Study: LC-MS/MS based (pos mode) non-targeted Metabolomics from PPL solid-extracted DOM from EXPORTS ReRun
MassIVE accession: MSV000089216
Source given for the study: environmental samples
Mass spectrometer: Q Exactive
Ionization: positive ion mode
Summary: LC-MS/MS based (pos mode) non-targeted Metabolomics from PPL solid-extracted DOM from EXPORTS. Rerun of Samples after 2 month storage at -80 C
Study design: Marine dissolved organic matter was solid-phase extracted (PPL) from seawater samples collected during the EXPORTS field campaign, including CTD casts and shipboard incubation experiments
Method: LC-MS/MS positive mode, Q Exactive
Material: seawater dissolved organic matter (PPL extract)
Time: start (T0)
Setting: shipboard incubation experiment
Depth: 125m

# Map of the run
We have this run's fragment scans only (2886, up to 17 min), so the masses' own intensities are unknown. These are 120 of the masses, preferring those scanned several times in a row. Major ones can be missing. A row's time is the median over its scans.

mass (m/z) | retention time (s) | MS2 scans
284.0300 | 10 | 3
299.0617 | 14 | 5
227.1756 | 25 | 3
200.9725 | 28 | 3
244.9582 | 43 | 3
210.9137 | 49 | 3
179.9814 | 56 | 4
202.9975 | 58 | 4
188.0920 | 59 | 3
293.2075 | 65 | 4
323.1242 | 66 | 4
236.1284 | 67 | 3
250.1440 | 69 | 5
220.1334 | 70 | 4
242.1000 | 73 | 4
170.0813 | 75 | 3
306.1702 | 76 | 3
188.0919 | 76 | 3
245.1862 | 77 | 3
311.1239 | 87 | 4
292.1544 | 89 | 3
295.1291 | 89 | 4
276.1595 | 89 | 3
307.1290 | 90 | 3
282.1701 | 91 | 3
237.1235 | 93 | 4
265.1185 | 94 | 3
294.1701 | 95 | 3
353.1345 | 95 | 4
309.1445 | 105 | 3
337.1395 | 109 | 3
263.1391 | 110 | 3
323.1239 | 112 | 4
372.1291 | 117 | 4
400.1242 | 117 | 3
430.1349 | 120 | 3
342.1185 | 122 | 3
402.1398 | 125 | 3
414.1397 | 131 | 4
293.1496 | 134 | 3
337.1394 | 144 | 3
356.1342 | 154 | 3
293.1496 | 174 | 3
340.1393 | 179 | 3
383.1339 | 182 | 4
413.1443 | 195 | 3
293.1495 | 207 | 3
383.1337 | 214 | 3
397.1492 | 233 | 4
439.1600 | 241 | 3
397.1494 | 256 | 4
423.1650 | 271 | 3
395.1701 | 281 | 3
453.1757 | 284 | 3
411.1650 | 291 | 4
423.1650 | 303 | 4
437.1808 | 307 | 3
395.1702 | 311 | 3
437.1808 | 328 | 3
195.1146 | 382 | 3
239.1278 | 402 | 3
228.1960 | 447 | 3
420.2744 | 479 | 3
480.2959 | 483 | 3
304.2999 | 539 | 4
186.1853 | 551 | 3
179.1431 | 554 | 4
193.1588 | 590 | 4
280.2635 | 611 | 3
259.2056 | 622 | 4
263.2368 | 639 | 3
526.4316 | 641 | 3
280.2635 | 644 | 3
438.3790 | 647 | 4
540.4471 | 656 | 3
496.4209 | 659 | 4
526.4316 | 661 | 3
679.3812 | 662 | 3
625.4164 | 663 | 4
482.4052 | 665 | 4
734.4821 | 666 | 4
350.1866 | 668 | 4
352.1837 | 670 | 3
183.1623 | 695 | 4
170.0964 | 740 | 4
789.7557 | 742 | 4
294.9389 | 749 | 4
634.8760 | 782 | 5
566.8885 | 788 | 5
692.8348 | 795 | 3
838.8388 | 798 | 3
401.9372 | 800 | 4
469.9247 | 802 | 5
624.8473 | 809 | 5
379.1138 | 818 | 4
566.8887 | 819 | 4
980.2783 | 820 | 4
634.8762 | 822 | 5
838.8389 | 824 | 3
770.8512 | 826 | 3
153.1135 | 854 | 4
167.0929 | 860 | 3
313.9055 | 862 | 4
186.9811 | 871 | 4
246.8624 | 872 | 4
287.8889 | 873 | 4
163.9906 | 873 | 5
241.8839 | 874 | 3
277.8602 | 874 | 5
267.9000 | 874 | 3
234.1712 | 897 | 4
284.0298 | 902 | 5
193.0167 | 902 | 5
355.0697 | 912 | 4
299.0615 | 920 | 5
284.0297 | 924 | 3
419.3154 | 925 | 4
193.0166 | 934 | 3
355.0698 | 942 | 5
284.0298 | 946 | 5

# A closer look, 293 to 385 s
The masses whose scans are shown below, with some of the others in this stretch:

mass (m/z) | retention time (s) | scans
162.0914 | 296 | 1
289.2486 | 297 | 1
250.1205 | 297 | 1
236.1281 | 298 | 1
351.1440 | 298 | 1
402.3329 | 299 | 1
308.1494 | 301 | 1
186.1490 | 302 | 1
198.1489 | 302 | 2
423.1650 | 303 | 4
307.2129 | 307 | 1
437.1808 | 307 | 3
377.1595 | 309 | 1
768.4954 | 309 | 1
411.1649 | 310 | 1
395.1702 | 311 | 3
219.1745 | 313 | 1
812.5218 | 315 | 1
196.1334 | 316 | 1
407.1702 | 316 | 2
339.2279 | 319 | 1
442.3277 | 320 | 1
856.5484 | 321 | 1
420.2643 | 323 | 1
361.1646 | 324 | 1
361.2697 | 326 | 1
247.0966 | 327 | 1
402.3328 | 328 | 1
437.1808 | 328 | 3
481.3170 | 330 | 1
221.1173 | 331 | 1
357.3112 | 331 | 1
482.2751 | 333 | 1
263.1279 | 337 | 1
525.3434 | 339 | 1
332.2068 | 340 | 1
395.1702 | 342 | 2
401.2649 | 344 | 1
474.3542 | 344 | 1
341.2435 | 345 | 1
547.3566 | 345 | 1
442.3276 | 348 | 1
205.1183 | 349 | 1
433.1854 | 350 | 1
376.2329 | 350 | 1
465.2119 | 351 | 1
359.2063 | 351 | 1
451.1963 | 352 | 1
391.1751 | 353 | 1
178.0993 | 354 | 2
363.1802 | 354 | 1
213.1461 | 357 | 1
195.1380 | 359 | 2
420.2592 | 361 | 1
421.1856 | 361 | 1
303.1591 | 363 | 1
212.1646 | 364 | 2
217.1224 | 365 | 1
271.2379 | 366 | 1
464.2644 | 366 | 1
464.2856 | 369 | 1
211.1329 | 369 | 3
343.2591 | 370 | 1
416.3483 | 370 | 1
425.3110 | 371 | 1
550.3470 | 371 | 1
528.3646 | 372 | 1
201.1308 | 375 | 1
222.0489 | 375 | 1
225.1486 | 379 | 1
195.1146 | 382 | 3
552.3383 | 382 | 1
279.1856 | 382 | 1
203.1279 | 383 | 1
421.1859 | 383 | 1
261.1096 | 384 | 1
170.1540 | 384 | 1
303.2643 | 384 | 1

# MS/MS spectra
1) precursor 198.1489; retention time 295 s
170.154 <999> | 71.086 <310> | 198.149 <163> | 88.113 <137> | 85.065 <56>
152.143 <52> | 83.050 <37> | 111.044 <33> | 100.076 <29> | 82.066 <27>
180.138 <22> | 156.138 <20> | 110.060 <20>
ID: Composition C11H20NO2+; not identified further. (p = 1.00).
Peak formulas, by exact mass: 71.086 C5H11+; 85.065 C5H9O+; 88.113 C5H14N+; 152.143 C10H18N+; 170.154 C10H20NO+; 198.149 C11H20NO2+ (precursor)

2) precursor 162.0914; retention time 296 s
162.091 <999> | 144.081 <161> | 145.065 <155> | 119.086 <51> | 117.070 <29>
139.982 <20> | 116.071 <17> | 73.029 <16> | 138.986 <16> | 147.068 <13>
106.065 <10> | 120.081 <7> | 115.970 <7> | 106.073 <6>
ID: Composition C10H12NO+; not identified further. (p = 1.00).
Peak formulas, by exact mass: 106.065 C7H8N+; 117.070 C9H9+; 119.086 C9H11+; 120.081 C8H10N+; 144.081 C10H10N+; 145.065 C10H9O+; 162.091 C10H12NO+ (precursor)

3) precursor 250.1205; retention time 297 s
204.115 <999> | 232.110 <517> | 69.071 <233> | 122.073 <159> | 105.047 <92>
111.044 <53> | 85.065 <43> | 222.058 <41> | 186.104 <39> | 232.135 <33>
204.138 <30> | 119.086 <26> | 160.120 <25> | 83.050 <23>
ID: Likely formula C11H20ClNO3 ([M+H]+, ion C11H21ClNO3+). (p = 0.96).
Peak formulas, by exact mass: 69.071 C5H9+; 85.065 C5H9O+; 105.047 C5H10Cl+; 111.044 C6H7O2+; 122.073 C5H13ClN+; 204.115 C10H19ClNO+; 232.110 C11H19ClNO2+
Possible structures for C11H20ClNO3 [M+H]+ (probability): O=C(O)CCCCC(=O)NCCCCCCl (in silico), p=0.21; other, p=0.79

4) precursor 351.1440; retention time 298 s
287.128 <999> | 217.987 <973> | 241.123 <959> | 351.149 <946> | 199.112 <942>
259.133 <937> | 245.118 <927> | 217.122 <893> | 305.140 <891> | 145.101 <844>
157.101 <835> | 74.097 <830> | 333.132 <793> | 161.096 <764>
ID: Likely formula C18H22O7 ([M+H]+, ion C18H23O7+). (p = 0.95).
Peak formulas, by exact mass: 145.101 C11H13+; 157.101 C12H13+; 161.096 C11H13O+; 199.112 C14H15O+; 217.122 C14H17O2+; 241.123 C16H17O2+; 245.118 C15H17O3+; 259.133 C16H19O3+; 287.128 C17H19O4+; 305.140 C17H21O5+; 351.149 C18H23O7+ (precursor)
Possible structures for C18H22O7 [M+H]+ (probability): CCc1oc(=O)cc2c1CC1OC(=O)C3(C)C(O)C(O)C(O)C2(C)C13, p=0.10; CC1C(=O)OC2CC34C5CC(C(C)(C)C)C3C(=O)OC4(C(=O)O5)C21O, p=0.04; other, p=0.86

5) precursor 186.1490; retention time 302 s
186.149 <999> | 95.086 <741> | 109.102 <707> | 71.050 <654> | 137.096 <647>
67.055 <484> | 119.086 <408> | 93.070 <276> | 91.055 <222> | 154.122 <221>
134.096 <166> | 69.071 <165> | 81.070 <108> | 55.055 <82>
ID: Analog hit: gabapentin | NCC1(CC(=O)O)CCCCC1 | [M+H]+ | delta +14.0157 | +CH2. Ion C10H20NO2+, neutral C10H19NO2. Treat the relationship as a lead only.
Peak formulas, by exact mass: 55.055 C4H7+; 67.055 C5H7+; 69.071 C5H9+; 71.050 C4H7O+; 81.070 C6H9+; 91.055 C7H7+; 93.070 C7H9+; 95.086 C7H11+; 109.102 C8H13+; 119.086 C9H11+; 137.096 C9H13O+; 154.122 C9H16NO+; 186.149 C10H20NO2+ (precursor)

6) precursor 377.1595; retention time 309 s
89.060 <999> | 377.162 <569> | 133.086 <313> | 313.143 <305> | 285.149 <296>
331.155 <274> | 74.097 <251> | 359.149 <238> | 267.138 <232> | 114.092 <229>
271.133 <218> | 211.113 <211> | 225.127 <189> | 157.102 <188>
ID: Likely formula C20H24O7 ([M+H]+, ion C20H25O7+). (p = 0.93).
Peak formulas, by exact mass: 89.060 C4H9O2+; 133.086 C6H13O3+; 157.102 C12H13+; 211.113 C15H15O+; 225.127 C16H17O+; 267.138 C18H19O2+; 271.133 C17H19O3+; 285.149 C18H21O3+; 331.155 C19H23O5+; 359.149 C20H23O6+; 377.162 C20H25O7+ (precursor)

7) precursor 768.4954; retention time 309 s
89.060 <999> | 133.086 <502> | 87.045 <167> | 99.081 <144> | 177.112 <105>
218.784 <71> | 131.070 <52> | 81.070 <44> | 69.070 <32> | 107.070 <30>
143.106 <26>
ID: Likely formula C34H70O17 ([M+NH4]+, ion C34H74NO17+). (p = 0.91). Class: Organooxygen compounds.
Peak formulas, by exact mass: 81.070 C6H9+; 87.045 C4H7O2+; 89.060 C4H9O2+; 99.081 C6H11O+; 131.070 C6H11O3+; 133.086 C6H13O3+; 177.112 C8H17O4+
Possible structures for C34H70O17 [M+NH4]+ (probability): CCC(CO)(COCCOCCOCCOCCOCCOCCOCCO)COCCOCCOCCOCCOCCOCCOCCO (in silico), p=0.07; CCC(COCCOCCOCCOCCO)(COCCOCCOCCOCCOCCO)COCCOCCOCCOCCOCCO (in silico), p=0.04; other, p=0.89

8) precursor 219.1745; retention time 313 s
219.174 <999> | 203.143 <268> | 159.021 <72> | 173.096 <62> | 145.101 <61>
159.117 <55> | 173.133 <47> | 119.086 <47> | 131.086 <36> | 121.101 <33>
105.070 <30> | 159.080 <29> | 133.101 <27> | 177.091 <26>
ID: Composition C15H23O+; not identified further. (p = 0.99).
Peak formulas, by exact mass: 105.070 C8H9+; 119.086 C9H11+; 121.101 C9H13+; 131.086 C10H11+; 133.101 C10H13+; 145.101 C11H13+; 159.117 C12H15+; 173.133 C13H17+; 203.143 C14H19O+; 219.174 C15H23O+ (precursor)

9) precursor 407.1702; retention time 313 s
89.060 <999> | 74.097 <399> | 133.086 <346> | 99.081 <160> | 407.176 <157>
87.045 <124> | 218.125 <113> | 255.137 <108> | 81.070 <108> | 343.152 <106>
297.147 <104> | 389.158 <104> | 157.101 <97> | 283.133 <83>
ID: Likely formula C21H26O8 ([M+H]+, ion C21H27O8+). (p = 0.93).
Peak formulas, by exact mass: 81.070 C6H9+; 87.045 C4H7O2+; 89.060 C4H9O2+; 99.081 C6H11O+; 133.086 C6H13O3+; 157.101 C12H13+; 283.133 C18H19O3+; 407.176 C21H27O8+ (precursor)

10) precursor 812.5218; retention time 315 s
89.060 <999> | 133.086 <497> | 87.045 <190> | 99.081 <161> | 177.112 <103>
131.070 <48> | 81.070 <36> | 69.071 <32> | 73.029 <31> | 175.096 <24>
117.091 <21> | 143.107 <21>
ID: Likely formula C36H74O18 ([M+NH4]+, ion C36H78NO18+). (p = 0.91).
Peak formulas, by exact mass: 87.045 C4H7O2+; 89.060 C4H9O2+; 99.081 C6H11O+; 131.070 C6H11O3+; 133.086 C6H13O3+; 177.112 C8H17O4+

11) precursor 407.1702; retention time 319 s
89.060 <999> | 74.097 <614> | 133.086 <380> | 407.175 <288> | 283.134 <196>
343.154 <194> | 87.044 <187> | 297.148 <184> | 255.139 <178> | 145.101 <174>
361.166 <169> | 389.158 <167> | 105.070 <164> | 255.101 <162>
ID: Likely formula C21H26O8 ([M+H]+, ion C21H27O8+). (p = 0.90).
Peak formulas, by exact mass: 87.044 C4H7O2+; 89.060 C4H9O2+; 105.070 C8H9+; 133.086 C6H13O3+; 145.101 C11H13+; 255.101 C16H15O3+; 255.139 C17H19O2+; 283.134 C18H19O3+; 361.166 C20H25O6+; 407.175 C21H27O8+ (precursor)

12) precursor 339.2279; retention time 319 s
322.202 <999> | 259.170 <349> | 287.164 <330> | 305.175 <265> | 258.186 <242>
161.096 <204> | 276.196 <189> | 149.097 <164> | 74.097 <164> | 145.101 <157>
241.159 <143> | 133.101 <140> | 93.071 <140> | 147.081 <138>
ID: Composition C18H31N2O4+; not identified further. (p = 0.97).
Peak formulas, by exact mass: 74.097 C4H12N+; 93.071 C7H9+; 133.101 C10H13+; 145.101 C11H13+; 147.081 C10H11O+; 149.097 C10H13O+; 161.096 C11H13O+; 241.159 C17H21O+; 258.186 C17H24NO+; 259.170 C17H23O2+; 276.196 C17H26NO2+; 322.202 C18H28NO4+

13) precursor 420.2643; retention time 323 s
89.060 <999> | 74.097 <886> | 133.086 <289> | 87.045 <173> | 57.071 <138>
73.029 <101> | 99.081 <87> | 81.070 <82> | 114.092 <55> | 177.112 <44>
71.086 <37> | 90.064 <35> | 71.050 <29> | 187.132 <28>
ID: Fragments with one fitting formula: 133.086 C6H13O3+, 114.092 C6H12NO+, 99.081 C6H11O+, 89.060 C4H9O2+, 87.045 C4H7O2+, 81.070 C6H9+, 74.097 C4H12N+. Possible markers: 133.086 (polyethylene glycol unit), 89.060 (polyethylene glycol unit).

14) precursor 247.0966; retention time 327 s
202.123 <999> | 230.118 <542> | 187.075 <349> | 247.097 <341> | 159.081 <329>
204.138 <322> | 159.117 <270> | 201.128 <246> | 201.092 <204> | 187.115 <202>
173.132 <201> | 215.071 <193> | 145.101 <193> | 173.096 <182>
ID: Composition C14H15O4+; not identified further. May be an in-source fragment.

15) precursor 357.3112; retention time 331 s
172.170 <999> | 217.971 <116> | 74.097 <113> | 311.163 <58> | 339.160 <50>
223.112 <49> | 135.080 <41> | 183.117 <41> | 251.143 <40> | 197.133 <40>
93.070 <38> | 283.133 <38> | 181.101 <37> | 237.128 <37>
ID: Best ion formula, uncertain: C20H41N2O3+. (p = 0.85).
Peak formulas, by exact mass: 74.097 C4H12N+; 135.080 C9H11O+; 172.170 C10H22NO+; 183.117 C14H15+

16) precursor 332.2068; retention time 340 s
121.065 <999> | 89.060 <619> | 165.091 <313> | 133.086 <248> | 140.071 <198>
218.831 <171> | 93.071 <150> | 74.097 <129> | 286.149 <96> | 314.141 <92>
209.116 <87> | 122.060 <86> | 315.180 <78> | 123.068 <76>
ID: Likely 2-[2-[2-[2-(2-phenoxyethoxy)ethoxy]ethoxy]ethoxy]ethanol, OCCOCCOCCOCCOCCOc1ccccc1 (C16H26O6, [M+NH4]+). (p = 0.72). Class: Phenol ethers.
Peak formulas, by exact mass: 89.060 C4H9O2+; 93.071 C7H9+; 121.065 C8H9O+; 133.086 C6H13O3+; 165.091 C10H13O2+
Possible structures for C16H26O6 [M+NH4]+ (probability): 2-[2-[2-[2-(2-phenoxyethoxy)ethoxy]ethoxy]ethoxy]ethanol, OCCOCCOCCOCCOCCOc1ccccc1, p=0.72; other, p=0.28

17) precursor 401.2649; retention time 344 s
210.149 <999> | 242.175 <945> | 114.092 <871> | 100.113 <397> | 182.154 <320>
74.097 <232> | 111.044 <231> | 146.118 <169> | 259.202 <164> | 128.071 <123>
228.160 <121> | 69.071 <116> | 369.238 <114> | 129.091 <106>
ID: Likely formula C20H36N2O6 ([M+H]+, ion C20H37N2O6+). (p = 0.96).
Peak formulas, by exact mass: 69.071 C5H9+; 74.097 C4H12N+; 100.113 C6H14N+; 111.044 C6H7O2+; 114.092 C6H12NO+; 128.071 C6H10NO2+; 129.091 C7H13O2+; 146.118 C7H16NO2+; 182.154 C11H20NO+; 210.149 C12H20NO2+; 228.160 C12H22NO3+; 242.175 C13H24NO3+; 259.202 C13H27N2O3+; 369.238 C19H33N2O5+
Possible structures for C20H36N2O6 [M+H]+ (probability): COC(=O)CCCCC(=O)NCCCCCCNC(=O)CCCCC(=O)OC, p=0.24; O=C(O)CCCCCC(=O)NCCCCCCNC(=O)CCCCCC(=O)O, p=0.03; other, p=0.73

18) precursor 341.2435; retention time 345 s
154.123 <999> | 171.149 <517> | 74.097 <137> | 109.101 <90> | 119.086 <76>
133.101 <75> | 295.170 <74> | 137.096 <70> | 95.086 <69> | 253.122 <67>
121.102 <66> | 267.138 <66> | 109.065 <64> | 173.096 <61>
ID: Likely formula C18H32N2O4 ([M+H]+, ion C18H33N2O4+). A better scan would help confirm this. (p = 0.88).
Peak formulas, by exact mass: 74.097 C4H12N+; 95.086 C7H11+; 109.065 C7H9O+; 109.101 C8H13+; 119.086 C9H11+; 121.102 C9H13+; 133.101 C10H13+; 137.096 C9H13O+; 154.123 C9H16NO+; 171.149 C9H19N2O+; 173.096 C12H13O+

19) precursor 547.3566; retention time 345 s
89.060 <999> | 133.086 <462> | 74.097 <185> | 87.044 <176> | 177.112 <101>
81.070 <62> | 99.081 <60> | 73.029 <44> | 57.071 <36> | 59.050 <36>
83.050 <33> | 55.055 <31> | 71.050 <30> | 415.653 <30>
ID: Fragments with one fitting formula: 133.086 C6H13O3+, 99.081 C6H11O+, 89.060 C4H9O2+, 87.044 C4H7O2+, 81.070 C6H9+, 74.097 C4H12N+. Possible markers: 133.086 (polyethylene glycol unit), 89.060 (polyethylene glycol unit).

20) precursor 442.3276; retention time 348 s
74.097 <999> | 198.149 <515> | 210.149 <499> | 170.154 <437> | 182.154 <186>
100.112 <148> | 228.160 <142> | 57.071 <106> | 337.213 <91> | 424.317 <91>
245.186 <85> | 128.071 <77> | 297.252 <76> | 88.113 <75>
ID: Likely formula C23H43N3O5 ([M+H]+, ion C23H44N3O5+). (p = 0.97).
Peak formulas, by exact mass: 57.071 C4H9+; 74.097 C4H12N+; 88.113 C5H14N+; 100.112 C6H14N+; 128.071 C6H10NO2+; 170.154 C10H20NO+; 182.154 C11H20NO+; 198.149 C11H20NO2+; 210.149 C12H20NO2+; 228.160 C12H22NO3+; 424.317 C23H42N3O4+

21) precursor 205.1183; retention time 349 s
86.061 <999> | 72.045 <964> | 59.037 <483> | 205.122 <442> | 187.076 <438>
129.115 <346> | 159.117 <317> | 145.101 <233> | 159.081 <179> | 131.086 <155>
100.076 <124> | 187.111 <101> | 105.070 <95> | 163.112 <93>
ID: Likely formula C8H16N2O4 ([M+H]+, ion C8H17N2O4+). (p = 0.96).
Peak formulas, by exact mass: 72.045 C3H6NO+; 86.061 C4H8NO+; 100.076 C5H10NO+
Possible structures for C8H16N2O4 [M+H]+ (probability): (8-amino-8-oxooctyl) nitrate, NC(=O)CCCCCCCO[N+](=O)[O-], p=0.37; other, p=0.63

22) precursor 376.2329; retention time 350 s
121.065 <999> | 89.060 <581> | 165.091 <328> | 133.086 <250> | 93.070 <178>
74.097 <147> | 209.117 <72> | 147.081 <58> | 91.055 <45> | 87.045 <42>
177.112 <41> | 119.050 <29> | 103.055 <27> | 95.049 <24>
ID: Composition C18H34NO7+; not identified further. (p = 1.00).
Peak formulas, by exact mass: 87.045 C4H7O2+; 89.060 C4H9O2+; 91.055 C7H7+; 93.070 C7H9+; 121.065 C8H9O+; 133.086 C6H13O3+; 147.081 C10H11O+; 165.091 C10H13O2+; 177.112 C8H17O4+

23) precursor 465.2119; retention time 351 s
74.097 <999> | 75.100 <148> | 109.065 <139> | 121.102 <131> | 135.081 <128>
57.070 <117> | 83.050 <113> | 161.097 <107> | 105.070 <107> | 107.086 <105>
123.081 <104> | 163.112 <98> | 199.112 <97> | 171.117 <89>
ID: Best ion formula, uncertain: C24H33O9+. A better scan would help confirm this.

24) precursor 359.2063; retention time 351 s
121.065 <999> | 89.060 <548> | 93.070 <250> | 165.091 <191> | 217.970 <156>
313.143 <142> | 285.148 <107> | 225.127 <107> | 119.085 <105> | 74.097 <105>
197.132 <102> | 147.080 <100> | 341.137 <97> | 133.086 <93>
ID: Likely formula C18H30O7 ([M+H]+, ion C18H31O7+). (p = 0.96).
Peak formulas, by exact mass: 89.060 C4H9O2+; 93.070 C7H9+; 119.085 C9H11+; 121.065 C8H9O+; 133.086 C6H13O3+; 147.080 C10H11O+; 165.091 C10H13O2+; 197.132 C15H17+; 225.127 C16H17O+
Possible structures for C18H30O7 [M+H]+ (probability): OCCOCCOCCOCCOCCOCCOc1ccccc1, p=0.44; other, p=0.56

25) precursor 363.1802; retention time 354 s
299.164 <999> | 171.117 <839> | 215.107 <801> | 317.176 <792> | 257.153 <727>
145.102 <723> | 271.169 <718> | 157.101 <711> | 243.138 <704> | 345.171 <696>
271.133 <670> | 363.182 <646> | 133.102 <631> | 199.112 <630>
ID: Likely formula C20H26O6 ([M+H]+, ion C20H27O6+). (p = 0.94).
Peak formulas, by exact mass: 133.102 C10H13+; 145.102 C11H13+; 157.101 C12H13+; 171.117 C13H15+; 199.112 C14H15O+; 215.107 C14H15O2+; 243.138 C16H19O2+; 271.133 C17H19O3+; 271.169 C18H23O2+; 317.176 C19H25O4+; 345.171 C20H25O5+; 363.182 C20H27O6+ (precursor)

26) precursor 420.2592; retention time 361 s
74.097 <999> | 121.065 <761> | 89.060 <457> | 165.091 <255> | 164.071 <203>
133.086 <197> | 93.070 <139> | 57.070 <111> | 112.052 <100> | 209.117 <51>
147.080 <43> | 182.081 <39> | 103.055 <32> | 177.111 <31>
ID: Composition C20H38NO8+; not identified further. (p = 0.99).
Peak formulas, by exact mass: 57.070 C4H9+; 89.060 C4H9O2+; 93.070 C7H9+; 121.065 C8H9O+; 133.086 C6H13O3+; 147.080 C10H11O+; 164.071 C9H10NO2+; 165.091 C10H13O2+; 209.117 C12H17O3+

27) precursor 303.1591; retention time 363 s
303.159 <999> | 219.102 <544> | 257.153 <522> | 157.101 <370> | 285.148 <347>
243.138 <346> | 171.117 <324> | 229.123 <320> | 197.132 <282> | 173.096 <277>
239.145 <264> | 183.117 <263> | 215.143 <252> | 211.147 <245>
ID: Composition C18H23O4+; not identified further. (p = 0.99).
Peak formulas, by exact mass: 157.101 C12H13+; 171.117 C13H15+; 173.096 C12H13O+; 183.117 C14H15+; 197.132 C15H17+; 215.143 C15H19O+; 219.102 C13H15O3+; 229.123 C15H17O2+; 243.138 C16H19O2+; 285.148 C18H21O3+; 303.159 C18H23O4+ (precursor)

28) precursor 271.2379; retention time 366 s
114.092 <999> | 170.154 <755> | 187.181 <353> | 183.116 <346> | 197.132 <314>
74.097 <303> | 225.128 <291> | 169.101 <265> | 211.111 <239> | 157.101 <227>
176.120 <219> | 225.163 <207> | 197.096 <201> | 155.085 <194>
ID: Composition C15H31N2O2+; not identified further. A better scan would help confirm this.

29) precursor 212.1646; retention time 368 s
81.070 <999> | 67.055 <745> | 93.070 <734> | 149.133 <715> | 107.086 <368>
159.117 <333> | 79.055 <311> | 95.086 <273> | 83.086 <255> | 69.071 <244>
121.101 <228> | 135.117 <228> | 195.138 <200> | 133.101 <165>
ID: Composition C12H22NO2+; not identified further. (p = 1.00).
Peak formulas, by exact mass: 67.055 C5H7+; 69.071 C5H9+; 79.055 C6H7+; 81.070 C6H9+; 83.086 C6H11+; 93.070 C7H9+; 95.086 C7H11+; 107.086 C8H11+; 121.101 C9H13+; 133.101 C10H13+; 135.117 C10H15+; 149.133 C11H17+; 159.117 C12H15+; 195.138 C12H19O2+

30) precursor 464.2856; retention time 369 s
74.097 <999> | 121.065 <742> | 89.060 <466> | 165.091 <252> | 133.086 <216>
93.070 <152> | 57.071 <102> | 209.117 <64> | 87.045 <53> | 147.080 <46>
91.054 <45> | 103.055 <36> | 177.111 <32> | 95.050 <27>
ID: Composition C22H42NO9+; not identified further. (p = 0.92).
Peak formulas, by exact mass: 57.071 C4H9+; 87.045 C4H7O2+; 89.060 C4H9O2+; 91.054 C7H7+; 93.070 C7H9+; 121.065 C8H9O+; 133.086 C6H13O3+; 147.080 C10H11O+; 165.091 C10H13O2+

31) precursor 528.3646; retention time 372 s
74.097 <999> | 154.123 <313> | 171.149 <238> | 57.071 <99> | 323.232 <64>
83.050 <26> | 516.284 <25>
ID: Fragments with one fitting formula: 171.149 C9H19N2O+, 154.123 C9H16NO+, 74.097 C4H12N+.

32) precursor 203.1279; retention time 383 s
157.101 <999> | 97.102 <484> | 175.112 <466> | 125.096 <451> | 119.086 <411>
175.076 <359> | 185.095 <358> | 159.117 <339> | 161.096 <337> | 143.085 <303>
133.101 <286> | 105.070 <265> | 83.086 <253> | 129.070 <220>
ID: Likely formula C10H18O4 ([M+H]+, ion C10H19O4+).

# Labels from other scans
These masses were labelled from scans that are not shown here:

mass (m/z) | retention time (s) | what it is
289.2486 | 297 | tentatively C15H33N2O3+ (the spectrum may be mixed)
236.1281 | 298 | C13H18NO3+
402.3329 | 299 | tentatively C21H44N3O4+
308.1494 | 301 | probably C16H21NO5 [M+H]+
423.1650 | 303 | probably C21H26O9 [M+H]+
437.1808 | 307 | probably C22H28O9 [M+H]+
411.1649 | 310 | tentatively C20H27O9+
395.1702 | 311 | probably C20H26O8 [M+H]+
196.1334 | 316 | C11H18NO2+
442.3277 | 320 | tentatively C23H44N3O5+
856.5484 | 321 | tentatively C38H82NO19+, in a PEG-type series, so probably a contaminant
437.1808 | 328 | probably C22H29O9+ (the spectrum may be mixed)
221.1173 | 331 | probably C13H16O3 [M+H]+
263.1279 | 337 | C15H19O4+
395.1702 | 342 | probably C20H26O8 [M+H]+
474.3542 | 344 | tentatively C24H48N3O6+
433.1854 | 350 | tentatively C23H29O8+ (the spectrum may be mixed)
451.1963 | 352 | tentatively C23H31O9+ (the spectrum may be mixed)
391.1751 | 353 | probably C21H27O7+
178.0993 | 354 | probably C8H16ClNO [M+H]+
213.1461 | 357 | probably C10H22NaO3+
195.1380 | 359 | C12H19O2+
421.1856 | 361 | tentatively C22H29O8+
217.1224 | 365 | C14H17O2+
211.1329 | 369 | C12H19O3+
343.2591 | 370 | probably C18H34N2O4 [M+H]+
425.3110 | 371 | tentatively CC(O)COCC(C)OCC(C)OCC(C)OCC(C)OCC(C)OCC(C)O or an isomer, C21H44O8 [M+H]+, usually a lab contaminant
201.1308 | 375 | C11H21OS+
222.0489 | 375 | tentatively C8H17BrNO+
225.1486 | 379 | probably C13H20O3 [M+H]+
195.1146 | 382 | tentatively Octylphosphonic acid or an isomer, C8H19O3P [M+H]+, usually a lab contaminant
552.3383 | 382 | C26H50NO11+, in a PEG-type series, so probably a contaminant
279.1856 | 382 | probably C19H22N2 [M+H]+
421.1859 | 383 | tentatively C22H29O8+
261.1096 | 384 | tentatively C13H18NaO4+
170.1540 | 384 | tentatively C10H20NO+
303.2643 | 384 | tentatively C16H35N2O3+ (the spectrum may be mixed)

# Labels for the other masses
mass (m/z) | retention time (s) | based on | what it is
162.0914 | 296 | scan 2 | C10H12NO+
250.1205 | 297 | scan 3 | probably C11H20ClNO3 [M+H]+
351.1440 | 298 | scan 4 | probably C18H22O7 [M+H]+
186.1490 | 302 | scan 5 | probably C10H19NO2 [M+H]+
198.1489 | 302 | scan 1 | C11H20NO2+
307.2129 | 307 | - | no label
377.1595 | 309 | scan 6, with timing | probably [M+H-H2O]+ of the molecule that gives 395.1702 (C20H26O8)
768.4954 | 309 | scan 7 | probably C34H70O17 [M+NH4]+, in a PEG-type series, so probably a contaminant
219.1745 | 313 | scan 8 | C15H23O+
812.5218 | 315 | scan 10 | probably C36H74O18 [M+NH4]+, in a PEG-type series, so probably a contaminant
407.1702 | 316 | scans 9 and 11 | probably C21H26O8 [M+H]+
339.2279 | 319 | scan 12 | C18H31N2O4+
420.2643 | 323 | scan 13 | no label
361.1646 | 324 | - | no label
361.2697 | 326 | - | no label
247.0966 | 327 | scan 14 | probably C14H15O4+
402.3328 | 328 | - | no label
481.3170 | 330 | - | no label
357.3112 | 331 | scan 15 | tentatively C20H41N2O3+
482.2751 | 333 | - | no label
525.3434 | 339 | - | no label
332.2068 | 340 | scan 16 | likely 2-[2-[2-[2-(2-phenoxyethoxy)ethoxy]ethoxy]ethoxy]ethanol, C16H26O6 [M+NH4]+, usually a lab contaminant
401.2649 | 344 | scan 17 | probably C20H36N2O6 [M+H]+
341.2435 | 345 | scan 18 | probably C18H32N2O4 [M+H]+
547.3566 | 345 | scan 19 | no label
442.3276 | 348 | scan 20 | probably C23H43N3O5 [M+H]+
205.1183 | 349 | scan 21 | probably C8H16N2O4 [M+H]+
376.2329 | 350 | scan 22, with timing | probably [M+NH4]+ of the molecule that gives 359.2063 (C18H30O7)
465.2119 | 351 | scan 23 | tentatively C24H33O9+
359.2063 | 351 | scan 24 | probably C18H30O7 [M+H]+
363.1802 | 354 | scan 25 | probably C20H26O6 [M+H]+
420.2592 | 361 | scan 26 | C20H38NO8+, in a PEG-type series, so probably a contaminant
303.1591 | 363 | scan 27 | C18H23O4+
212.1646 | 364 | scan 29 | C12H22NO2+
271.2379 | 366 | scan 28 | probably C15H31N2O2+
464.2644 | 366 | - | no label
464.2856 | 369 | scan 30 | C22H42NO9+, in a PEG-type series, so probably a contaminant
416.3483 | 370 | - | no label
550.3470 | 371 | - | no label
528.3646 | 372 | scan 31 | no label
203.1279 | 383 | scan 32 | probably C10H18O4 [M+H]+

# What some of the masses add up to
- At 311 s, 2 masses probably come from one molecule, C20H26O8: 395.1702 [M+H]+ and 377.1595 [M+H-H2O]+.
- At 351 s, 2 masses probably come from one molecule, C18H30O7: 359.2063 [M+H]+ and 376.2329 [M+NH4]+.